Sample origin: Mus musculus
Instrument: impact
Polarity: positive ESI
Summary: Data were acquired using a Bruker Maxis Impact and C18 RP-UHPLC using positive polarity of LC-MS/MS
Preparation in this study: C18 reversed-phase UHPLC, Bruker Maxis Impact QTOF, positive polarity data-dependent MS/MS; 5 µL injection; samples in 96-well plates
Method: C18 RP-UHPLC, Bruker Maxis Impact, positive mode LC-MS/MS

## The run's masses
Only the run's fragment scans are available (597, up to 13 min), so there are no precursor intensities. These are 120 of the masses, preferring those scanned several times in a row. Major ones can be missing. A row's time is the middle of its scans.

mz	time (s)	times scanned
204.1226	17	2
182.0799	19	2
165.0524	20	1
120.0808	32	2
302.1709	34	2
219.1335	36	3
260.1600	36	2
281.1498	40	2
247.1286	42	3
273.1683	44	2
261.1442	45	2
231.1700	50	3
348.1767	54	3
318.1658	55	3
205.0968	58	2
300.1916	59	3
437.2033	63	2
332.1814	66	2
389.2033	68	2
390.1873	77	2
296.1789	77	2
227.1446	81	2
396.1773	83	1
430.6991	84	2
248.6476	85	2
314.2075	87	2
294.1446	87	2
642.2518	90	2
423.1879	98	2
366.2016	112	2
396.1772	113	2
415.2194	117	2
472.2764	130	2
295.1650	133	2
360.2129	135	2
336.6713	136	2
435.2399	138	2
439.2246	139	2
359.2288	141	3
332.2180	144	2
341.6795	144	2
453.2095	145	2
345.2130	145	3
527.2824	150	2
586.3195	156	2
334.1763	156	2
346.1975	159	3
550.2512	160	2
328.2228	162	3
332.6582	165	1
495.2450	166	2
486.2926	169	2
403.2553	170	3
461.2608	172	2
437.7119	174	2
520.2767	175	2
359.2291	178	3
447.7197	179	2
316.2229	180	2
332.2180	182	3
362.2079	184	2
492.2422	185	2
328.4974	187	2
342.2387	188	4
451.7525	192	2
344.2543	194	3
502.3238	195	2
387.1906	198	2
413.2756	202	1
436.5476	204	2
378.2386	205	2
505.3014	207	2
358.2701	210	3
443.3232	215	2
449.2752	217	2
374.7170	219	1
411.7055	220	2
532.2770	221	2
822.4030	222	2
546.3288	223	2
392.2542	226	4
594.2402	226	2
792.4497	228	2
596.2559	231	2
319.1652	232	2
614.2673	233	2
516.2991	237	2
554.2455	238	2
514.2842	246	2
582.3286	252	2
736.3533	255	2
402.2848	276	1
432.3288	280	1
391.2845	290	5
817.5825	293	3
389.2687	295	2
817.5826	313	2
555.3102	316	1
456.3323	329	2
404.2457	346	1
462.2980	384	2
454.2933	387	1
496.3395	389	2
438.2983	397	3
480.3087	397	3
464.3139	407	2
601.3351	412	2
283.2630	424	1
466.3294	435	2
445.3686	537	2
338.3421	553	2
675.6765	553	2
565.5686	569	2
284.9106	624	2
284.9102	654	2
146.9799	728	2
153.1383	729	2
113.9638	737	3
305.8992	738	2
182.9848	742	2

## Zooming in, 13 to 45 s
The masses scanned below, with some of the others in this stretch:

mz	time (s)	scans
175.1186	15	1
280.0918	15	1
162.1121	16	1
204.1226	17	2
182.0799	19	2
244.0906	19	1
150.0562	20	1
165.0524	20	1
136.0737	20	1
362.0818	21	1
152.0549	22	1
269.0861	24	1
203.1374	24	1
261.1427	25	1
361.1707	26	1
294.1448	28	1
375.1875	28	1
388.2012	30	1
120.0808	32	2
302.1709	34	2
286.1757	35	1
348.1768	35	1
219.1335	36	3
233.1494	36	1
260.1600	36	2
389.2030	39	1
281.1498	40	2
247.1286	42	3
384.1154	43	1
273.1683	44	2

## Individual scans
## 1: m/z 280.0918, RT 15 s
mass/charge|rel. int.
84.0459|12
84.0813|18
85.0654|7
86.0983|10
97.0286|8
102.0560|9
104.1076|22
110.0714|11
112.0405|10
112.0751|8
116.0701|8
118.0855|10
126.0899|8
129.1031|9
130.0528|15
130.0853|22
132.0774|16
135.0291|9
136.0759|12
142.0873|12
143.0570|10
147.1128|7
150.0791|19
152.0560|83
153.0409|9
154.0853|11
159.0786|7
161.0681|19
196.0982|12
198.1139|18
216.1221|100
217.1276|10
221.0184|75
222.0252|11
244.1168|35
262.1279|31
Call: Best ion formula, uncertain: C8H20NNaO6P+.

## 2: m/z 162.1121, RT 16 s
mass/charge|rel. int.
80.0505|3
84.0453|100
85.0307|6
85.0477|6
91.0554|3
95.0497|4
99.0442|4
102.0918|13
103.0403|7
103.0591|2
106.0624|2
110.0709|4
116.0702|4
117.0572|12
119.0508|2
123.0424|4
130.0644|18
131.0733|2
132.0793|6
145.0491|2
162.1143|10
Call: The ion is C7H16NO3+. This scan alone may not settle the call. Estimated probability 0.95.
Peak formulas, by exact mass:
  84.0453: C4H6NO+
  95.0497: C6H7O+
  99.0442: C5H7O2+
  102.0918: C5H12NO+
  116.0702: C5H10NO2+

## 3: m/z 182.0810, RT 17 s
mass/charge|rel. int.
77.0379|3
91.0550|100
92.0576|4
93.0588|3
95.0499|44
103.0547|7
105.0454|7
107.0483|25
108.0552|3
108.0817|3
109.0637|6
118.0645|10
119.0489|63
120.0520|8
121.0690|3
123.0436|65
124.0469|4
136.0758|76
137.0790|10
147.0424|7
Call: Level 2: Tyrosine | C9H11NO3 | [M+H]+ | NC(Cc1ccc(O)cc1)C(=O)O. Compound class: Organic acids and derivatives / Carboxylic acids and derivatives.
Peak formulas, by exact mass:
  77.0379: C6H5+ phenyl
  91.0550: C7H7+ benzyl/tropylium
  95.0499: C6H7O+ (*c1ccc(O)cc1)
  103.0547: C8H7+
  107.0483: C7H7O+ hydroxybenzyl
  109.0637: C7H9O+ (*Cc1ccc(O)cc1)
  118.0645: C8H8N+
  119.0489: C8H7O+
  123.0436: C7H7O2+
  136.0758: C8H10NO+ tyrosine immonium

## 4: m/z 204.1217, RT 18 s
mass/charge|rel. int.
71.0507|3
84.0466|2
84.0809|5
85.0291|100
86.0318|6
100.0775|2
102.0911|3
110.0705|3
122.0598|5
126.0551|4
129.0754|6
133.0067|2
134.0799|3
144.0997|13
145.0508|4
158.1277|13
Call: Losses from the precursor: C2H4O2 to 144.0997. Fragments with one fitting formula: 84.0809 C5H10N+.

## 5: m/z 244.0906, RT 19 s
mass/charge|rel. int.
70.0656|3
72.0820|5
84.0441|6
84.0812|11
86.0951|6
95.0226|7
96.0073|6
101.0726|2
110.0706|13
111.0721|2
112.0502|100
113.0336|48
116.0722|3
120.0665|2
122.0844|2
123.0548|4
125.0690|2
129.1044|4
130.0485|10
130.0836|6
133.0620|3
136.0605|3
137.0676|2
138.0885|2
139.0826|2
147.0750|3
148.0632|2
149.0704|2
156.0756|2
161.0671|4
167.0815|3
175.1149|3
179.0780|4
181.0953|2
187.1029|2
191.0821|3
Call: Fragments with one fitting formula: 112.0502 C4H6N3O+, 110.0706 C5H8N3+, 96.0073 C4H2NO2+, 84.0441 C4H6NO+.

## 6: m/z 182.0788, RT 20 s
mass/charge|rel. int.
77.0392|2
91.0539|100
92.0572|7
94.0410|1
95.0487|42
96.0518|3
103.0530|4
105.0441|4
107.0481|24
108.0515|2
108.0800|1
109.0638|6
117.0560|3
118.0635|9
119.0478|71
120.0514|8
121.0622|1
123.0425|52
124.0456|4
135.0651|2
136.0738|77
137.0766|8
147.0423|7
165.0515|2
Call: Losses from the precursor: CH2O2 to 136.0738.

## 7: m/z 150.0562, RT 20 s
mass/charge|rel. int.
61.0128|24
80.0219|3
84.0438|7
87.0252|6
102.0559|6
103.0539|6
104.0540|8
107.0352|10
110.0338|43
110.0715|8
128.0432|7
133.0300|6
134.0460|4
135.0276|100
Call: Fragments with one fitting formula: 103.0539 C8H7+, 84.0438 C4H6NO+.

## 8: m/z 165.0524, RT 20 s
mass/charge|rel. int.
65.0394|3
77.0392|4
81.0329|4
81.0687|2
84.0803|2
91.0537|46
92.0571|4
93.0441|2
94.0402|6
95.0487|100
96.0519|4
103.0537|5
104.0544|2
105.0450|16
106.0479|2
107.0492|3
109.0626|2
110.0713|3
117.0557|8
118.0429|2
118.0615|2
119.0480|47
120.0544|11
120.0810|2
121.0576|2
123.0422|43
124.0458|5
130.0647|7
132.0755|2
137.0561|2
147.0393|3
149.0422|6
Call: Losses from the precursor: C2H2O to 123.0422. Fragments with one fitting formula: 105.0450 C6H5N2+, 94.0402 C4H4N3+, 91.0537 C7H7+. Often a marker: 91.0537 (benzyl or tropylium); isomers are possible.

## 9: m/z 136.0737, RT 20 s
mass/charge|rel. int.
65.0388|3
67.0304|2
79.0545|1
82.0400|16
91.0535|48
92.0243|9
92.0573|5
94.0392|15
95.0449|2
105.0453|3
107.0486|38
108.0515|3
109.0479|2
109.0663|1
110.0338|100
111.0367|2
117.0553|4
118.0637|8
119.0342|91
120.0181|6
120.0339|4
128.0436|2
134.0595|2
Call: Fragments with one fitting formula: 94.0392 C4H4N3+, 92.0243 C4H2N3+, 91.0535 C7H7+, 82.0400 C3H4N3+. Often a marker: 91.0535 (benzyl or tropylium); isomers are possible.

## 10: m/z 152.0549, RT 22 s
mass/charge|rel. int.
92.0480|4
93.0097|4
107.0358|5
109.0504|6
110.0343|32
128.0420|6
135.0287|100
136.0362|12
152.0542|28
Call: Losses from the precursor: NH3 to 135.0287. Fragments with one fitting formula: 110.0343 C4H4N3O+.

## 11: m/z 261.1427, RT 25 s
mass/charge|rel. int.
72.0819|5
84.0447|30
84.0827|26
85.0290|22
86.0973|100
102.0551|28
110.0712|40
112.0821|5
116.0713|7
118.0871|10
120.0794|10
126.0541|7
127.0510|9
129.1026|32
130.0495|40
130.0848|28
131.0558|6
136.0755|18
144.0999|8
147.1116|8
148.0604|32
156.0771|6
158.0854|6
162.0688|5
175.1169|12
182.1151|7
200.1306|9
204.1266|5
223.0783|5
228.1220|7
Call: Fragments with one fitting formula: 148.0604 C5H10NO4+, 130.0495 C5H8NO3+, 110.0712 C5H8N3+, 102.0551 C4H8NO2+. Often a marker: 110.0712 (histidine immonium); isomers are possible.

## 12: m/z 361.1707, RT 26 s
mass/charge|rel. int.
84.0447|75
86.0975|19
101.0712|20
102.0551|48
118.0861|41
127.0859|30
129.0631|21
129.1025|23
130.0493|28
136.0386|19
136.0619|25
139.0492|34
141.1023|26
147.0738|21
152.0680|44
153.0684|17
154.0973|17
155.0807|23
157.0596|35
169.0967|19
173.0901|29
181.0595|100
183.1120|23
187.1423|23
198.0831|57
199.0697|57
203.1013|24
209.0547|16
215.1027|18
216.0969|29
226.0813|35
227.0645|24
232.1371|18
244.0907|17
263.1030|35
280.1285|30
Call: The ion is C14H25N4O7+. Estimated probability 1.00.
Peak formulas, by exact mass:
  84.0447: C4H6NO+
  101.0712: C4H9N2O+
  102.0551: C4H8NO2+
  118.0861: C5H12NO2+
  127.0859: C6H11N2O+
  129.1025: C6H13N2O+
  130.0493: C5H8NO3+
  136.0386: C7H6NO2+
  139.0492: C6H7N2O2+
  141.1023: C7H13N2O+
  154.0973: C7H12N3O+
  155.0807: C7H11N2O2+
  157.0596: C6H9N2O3+
  169.0967: C8H13N2O2+
  183.1120: C9H15N2O2+
  215.1027: C9H15N2O4+
  216.0969: C8H14N3O4+
  226.0813: C9H12N3O4+
  263.1030: C13H15N2O4+
  280.1285: C13H18N3O4+

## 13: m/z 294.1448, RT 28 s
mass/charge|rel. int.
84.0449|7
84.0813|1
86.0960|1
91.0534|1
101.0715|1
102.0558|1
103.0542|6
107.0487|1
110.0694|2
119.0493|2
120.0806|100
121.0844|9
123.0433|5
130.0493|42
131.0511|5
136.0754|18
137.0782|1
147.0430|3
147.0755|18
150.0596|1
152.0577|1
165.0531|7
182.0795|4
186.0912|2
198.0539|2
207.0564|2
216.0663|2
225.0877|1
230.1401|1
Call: Tentative: Phe-Gln (C14H19N3O4, [M+H]+), NC(=O)CCC(NC(=O)C(N)Cc1ccccc1)C(=O)O, or a close isomer. Class: Carboxylic acids and derivatives.
Peak formulas, by exact mass:
  84.0449: C4H6NO+
  130.0493: C5H8NO3+
  136.0754: C8H10NO+
  147.0755: C5H11N2O3+

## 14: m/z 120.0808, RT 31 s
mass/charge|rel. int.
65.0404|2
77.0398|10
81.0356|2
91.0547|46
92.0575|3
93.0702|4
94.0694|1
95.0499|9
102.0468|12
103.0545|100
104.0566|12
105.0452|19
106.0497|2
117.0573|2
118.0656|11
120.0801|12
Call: The ion is C8H10N+. Estimated probability 1.00.
Peak formulas, by exact mass:
  91.0547: C7H7+
  93.0702: C7H9+
  102.0468: C8H6+•
  103.0545: C8H7+

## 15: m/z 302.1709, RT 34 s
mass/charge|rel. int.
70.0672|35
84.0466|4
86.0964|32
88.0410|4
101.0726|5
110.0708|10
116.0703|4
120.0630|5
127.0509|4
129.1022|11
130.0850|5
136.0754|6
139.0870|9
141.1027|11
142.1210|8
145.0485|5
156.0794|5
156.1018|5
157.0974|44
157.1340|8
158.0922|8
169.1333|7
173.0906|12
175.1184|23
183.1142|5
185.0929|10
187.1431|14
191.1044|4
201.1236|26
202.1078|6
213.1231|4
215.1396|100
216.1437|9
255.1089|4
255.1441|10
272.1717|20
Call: Likely formula C13H23N3O5 ([M+H]+, ion C13H24N3O5+). Estimated probability 0.95.
Peak formulas, by exact mass:
  86.0964: C5H12N+
  110.0708: C5H8N3+
  127.0509: C5H7N2O2+
  129.1022: C6H13N2O+
  136.0754: C8H10NO+
  139.0870: C7H11N2O+
  141.1027: C7H13N2O+
  145.0485: C6H9O4+
  156.1018: C8H14NO2+
  157.0974: C7H13N2O2+
  157.1340: C8H17N2O+
  158.0922: C6H12N3O2+
  169.1333: C9H17N2O+
  187.1431: C9H19N2O2+
  201.1236: C9H17N2O3+
  202.1078: C9H16NO4+
  215.1396: C10H19N2O3+

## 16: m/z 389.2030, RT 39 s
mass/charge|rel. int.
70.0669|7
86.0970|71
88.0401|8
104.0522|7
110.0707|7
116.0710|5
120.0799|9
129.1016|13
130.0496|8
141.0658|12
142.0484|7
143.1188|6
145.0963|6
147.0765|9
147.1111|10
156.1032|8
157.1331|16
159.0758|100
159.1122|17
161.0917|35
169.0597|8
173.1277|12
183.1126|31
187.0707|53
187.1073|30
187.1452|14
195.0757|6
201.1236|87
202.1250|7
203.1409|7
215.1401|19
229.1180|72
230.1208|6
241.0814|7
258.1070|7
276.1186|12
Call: Likely formula C16H28N4O7 ([M+H]+, ion C16H29N4O7+). Estimated probability 0.97. Likely class: Polypeptides.
Peak formulas, by exact mass:
  86.0970: C5H12N+
  88.0401: C3H6NO2+
  110.0707: C5H8N3+
  116.0710: C5H10NO2+
  129.1016: C6H13N2O+
  130.0496: C5H8NO3+
  141.0658: C6H9N2O2+
  145.0963: C6H13N2O2+
  147.0765: C5H11N2O3+
  157.1331: C8H17N2O+
  159.0758: C6H11N2O3+
  159.1122: C7H15N2O2+
  161.0917: C6H13N2O3+
  169.0597: C7H9N2O3+
  173.1277: C8H17N2O2+
  183.1126: C9H15N2O2+
  187.0707: C7H11N2O4+
  187.1073: C8H15N2O3+
  195.0757: C9H11N2O3+
  201.1236: C9H17N2O3+
  229.1180: C10H17N2O4+
  241.0814: C10H13N2O5+
  276.1186: C10H18N3O6+
Structure candidates for C16H28N4O7 [M+H]+, most likely first:
  CC(C)CC(N)C(=O)NC(CC(=O)O)C(=O)NC(C)C(=O)NC(C)C(=O)O (in silico): 0.11
  something else: 0.89

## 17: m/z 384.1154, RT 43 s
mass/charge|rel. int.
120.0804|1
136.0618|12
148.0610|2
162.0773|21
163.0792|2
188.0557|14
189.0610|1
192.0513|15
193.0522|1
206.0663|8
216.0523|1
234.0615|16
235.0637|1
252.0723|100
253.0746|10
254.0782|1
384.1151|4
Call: Neutral formula C14H17N5O8 ([M+H]+); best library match S-N6-succinyladenosine, SMILES O=C(O)CC(Nc1ncnc2c1ncn2C1OC(CO)C(O)C1O)C(=O)O. Belongs to Nucleosides, nucleotides, and analogues > Purine nucleosides.
Peak formulas, by exact mass:
  136.0618: C5H6N5+ protonated adenine
  162.0773: C7H8N5+
  192.0513: C7H6N5O2+
  252.0723: C9H10N5O4+ (*n1cnc2c(NC(CC(=O)O)C(=O)O)ncnc21)
  384.1151: C14H18N5O8+ (precursor)

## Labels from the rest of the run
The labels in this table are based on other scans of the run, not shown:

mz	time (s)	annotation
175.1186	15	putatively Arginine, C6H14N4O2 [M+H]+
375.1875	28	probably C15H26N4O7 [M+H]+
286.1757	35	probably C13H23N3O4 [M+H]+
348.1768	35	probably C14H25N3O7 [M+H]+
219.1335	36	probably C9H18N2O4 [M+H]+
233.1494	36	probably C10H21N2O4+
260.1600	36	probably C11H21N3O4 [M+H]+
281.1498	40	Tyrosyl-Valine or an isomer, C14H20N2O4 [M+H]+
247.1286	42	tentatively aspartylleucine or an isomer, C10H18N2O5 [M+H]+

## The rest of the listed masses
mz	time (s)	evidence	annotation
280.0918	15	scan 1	tentatively C8H20NNaO6P+
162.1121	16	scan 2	probably C7H16NO3+
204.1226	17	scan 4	no label
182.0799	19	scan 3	putatively Tyrosine, C9H11NO3 [M+H]+
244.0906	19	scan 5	no label
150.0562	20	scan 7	no label
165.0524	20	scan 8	no label
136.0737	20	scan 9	no label
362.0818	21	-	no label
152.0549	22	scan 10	no label
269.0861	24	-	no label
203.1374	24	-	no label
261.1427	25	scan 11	no label
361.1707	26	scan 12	C14H25N4O7+
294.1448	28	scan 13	tentatively Phe-Gln or an isomer, C14H19N3O4 [M+H]+
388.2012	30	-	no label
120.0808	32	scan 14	C8H10N+
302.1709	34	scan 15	probably C13H23N3O5 [M+H]+
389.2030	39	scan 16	probably C16H28N4O7 [M+H]+
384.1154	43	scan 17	putatively S-N6-succinyladenosine, C14H17N5O8 [M+H]+
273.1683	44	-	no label